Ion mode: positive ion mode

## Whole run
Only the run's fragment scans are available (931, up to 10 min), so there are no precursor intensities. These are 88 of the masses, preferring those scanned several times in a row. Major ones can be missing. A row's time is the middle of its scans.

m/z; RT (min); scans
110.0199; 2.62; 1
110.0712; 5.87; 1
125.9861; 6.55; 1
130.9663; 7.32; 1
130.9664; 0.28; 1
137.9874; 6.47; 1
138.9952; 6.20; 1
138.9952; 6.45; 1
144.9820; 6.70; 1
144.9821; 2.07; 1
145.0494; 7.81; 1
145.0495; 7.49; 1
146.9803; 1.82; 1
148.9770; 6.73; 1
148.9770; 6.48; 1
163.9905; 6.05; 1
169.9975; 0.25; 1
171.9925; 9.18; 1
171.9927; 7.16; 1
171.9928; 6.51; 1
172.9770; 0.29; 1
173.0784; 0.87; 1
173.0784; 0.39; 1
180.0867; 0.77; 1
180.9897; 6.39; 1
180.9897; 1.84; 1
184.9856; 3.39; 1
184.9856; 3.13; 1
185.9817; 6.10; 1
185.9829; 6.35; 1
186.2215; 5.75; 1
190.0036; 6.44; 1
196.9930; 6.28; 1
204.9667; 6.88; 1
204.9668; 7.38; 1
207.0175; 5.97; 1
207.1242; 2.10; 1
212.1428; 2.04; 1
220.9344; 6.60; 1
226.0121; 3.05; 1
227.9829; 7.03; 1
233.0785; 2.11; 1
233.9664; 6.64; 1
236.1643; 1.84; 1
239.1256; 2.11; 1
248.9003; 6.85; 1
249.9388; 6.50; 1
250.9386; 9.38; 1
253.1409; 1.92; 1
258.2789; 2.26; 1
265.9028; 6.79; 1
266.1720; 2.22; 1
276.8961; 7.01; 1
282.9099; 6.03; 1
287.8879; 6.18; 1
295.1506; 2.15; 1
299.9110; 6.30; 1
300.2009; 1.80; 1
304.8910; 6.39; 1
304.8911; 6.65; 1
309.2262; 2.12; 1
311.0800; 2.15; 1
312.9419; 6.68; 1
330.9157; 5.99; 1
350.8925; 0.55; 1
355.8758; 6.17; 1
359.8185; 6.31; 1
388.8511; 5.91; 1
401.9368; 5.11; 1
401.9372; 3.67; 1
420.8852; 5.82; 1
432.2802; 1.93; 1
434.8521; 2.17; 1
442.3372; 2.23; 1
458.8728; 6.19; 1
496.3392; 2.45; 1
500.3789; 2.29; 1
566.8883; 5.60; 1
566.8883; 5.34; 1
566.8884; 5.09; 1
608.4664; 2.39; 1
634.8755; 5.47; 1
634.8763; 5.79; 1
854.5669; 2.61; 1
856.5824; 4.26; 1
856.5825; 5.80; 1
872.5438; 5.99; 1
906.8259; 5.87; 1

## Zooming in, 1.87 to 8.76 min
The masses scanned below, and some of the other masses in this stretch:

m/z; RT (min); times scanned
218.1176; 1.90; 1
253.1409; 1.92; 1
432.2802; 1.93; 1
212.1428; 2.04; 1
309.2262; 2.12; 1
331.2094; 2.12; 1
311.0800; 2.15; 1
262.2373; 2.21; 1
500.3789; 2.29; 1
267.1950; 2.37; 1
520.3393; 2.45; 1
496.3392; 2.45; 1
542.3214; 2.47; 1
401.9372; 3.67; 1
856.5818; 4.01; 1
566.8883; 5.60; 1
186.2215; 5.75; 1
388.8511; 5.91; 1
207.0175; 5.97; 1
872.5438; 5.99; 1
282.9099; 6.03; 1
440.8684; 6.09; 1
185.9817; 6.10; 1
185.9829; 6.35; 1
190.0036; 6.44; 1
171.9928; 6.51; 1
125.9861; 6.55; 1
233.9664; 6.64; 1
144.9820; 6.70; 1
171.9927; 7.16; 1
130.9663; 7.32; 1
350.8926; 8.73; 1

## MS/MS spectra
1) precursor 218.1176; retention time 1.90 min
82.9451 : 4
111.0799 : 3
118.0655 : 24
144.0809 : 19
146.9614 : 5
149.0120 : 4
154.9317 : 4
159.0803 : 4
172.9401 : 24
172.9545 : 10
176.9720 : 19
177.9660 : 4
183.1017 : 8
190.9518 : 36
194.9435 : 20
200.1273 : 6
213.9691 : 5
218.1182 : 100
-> Likely formula C13H15NO2 ([M+H]+, ion C13H16NO2+).

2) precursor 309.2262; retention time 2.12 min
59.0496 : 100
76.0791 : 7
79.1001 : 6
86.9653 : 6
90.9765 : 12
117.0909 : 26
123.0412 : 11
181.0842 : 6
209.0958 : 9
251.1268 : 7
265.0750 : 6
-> Tentatively PPG (5), CC(O)COC(C)COC(C)COC(C)COC(C)CO (C15H32O6, [M+H]+). Estimated probability 0.62. Likely class: Organooxygen compounds.
Peak formulas, by exact mass: 117.0909: C6H13O2+; 59.0496: C3H7O+
Chance of each structure for C15H32O6 [M+H]+: 0.62 PPG (5), CC(O)COC(C)COC(C)COC(C)COC(C)CO; 0.05 CC(O)COCC(C)OC(C)COCC(C)OC(C)CO; 0.33 something else

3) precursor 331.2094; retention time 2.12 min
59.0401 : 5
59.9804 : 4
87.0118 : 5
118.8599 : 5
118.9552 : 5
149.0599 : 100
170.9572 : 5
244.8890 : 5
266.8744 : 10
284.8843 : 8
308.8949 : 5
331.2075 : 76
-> Elutes with scan 2, and together they fit one molecule, C15H32O6, as [M+H]+ there and [M+Na]+ here. That would make the ion C15H32NaO6+.

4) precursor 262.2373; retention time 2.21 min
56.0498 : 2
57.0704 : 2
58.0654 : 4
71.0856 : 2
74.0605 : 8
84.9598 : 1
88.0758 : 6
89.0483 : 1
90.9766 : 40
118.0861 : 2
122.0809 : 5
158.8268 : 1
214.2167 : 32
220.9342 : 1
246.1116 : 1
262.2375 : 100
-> The ion is C14H32NO3+. Estimated probability 0.94. Likely class: Organonitrogen compounds.
Peak formulas, by exact mass: 262.2375: C14H32NO3+ (precursor); 214.2167: C13H28NO+; 122.0809: C4H12NO3+; 118.0861: C5H12NO2+; 88.0758: C4H10NO+; 74.0605: C3H8NO+; 71.0856: C5H11+; 58.0654: C3H8N+; 57.0704: C4H9+; 56.0498: C3H6N+
Chance of each structure for C14H32NO3 [M]+: 0.15 CCCCCCCCCC[N+](O)(CCO)CCO (in silico); 0.85 something else

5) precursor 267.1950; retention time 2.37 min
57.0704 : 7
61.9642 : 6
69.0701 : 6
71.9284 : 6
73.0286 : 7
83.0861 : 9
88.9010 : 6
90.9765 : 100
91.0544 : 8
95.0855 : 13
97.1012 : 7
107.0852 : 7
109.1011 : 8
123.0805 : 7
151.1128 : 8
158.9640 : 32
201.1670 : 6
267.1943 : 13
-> The ion is C16H27O3+. This scan alone may not settle the call. Some main peaks are unassigned, so the spectrum may be mixed.

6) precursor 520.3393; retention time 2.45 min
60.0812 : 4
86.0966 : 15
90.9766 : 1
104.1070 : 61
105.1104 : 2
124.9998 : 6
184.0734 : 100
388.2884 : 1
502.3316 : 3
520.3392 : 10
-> Level 3: LPC 18:2 | C26H50NO7P | [M+H]+.
Peak formulas, by exact mass: 520.3392: C26H51NO7P+ (precursor); 184.0734: C5H15NO4P+; 124.9998: C2H6O4P+; 104.1070: C5H14NO+; 86.0966: C5H12N+; 60.0812: C3H10N+

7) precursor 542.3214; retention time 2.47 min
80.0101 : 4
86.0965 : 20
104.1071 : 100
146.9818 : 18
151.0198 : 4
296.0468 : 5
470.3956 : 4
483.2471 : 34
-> Comes out with scan 6, and the two masses fit one molecule, C26H50NO7P, as [M+H]+ there and [M+Na]+ here. So this ion is probably C26H50NNaO7P+.
Peak formulas, by exact mass: 483.2471: C23H41NaO7P+; 146.9818: C2H5NaO4P+; 104.1071: C5H14NO+; 86.0965: C5H12N+; 80.0101: C2H3NNaO+

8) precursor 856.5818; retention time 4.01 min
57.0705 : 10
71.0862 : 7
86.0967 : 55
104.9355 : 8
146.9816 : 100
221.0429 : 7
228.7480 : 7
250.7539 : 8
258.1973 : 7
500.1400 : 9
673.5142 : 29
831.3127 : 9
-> Likely formula C48H84NO8P ([M+Na]+, ion C48H84NNaO8P+). Estimated probability 0.83. Likely class: Glycerophospholipids. This scan alone may not settle the call.
Peak formulas, by exact mass: 146.9816: C2H5NaO4P+; 86.0967: C5H12N+; 71.0862: C5H11+; 57.0705: C4H9+

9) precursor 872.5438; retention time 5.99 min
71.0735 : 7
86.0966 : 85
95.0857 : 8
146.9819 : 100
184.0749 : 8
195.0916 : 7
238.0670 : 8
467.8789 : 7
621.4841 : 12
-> No confident formula. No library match.

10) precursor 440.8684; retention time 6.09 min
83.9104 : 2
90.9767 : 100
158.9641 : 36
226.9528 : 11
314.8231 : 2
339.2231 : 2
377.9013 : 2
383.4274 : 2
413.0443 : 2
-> Likely inorganic or metal-containing ion. Estimated probability 0.80.

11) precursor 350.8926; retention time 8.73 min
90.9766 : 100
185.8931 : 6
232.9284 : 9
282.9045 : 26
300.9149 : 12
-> Likely inorganic or metal-containing ion. Estimated probability 0.80.

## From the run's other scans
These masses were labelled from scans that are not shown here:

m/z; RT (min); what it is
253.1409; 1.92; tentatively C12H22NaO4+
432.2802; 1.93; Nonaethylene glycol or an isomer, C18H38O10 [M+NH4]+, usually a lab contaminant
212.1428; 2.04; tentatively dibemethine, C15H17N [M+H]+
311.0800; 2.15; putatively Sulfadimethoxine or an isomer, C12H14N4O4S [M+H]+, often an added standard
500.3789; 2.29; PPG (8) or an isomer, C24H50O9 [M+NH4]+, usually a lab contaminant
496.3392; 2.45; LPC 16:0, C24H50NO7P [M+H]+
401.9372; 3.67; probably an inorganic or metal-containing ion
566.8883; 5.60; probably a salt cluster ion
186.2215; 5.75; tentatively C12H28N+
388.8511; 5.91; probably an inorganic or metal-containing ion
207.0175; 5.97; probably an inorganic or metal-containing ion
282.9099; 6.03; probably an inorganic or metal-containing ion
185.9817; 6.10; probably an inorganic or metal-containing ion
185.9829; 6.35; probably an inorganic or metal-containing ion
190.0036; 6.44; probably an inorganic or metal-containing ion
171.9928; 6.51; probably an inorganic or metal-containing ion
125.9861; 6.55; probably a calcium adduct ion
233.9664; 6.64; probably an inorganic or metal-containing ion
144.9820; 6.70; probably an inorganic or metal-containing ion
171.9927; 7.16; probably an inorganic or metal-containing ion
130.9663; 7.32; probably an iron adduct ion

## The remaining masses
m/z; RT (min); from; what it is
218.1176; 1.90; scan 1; probably C13H15NO2 [M+H]+
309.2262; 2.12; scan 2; tentatively PPG (5), C15H32O6 [M+H]+, usually a lab contaminant
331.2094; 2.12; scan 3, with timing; probably [M+Na]+ of the molecule that gives 309.2262 (tentatively PPG (5)), usually a lab contaminant
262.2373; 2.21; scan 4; C14H32NO3+
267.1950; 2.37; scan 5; probably C16H27O3+ (the spectrum may be mixed)
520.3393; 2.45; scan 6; LPC 18:2, C26H50NO7P [M+H]+
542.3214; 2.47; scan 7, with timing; probably [M+Na]+ of the molecule that gives 520.3393 (LPC 18:2)
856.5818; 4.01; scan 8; probably C48H84NO8P [M+Na]+
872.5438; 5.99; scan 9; unknown
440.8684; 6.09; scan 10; probably an inorganic or metal-containing ion
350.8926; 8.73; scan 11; probably an inorganic or metal-containing ion

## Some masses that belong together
- At 2.12 min, 2 masses probably come from one molecule, tentatively PPG (5) (C15H32O6), usually a lab contaminant: 309.2262 [M+H]+ and 331.2094 [M+Na]+.
- At 2.45 min, 2 masses probably come from one molecule, LPC 18:2 (C26H50NO7P): 520.3393 [M+H]+ and 542.3214 [M+Na]+.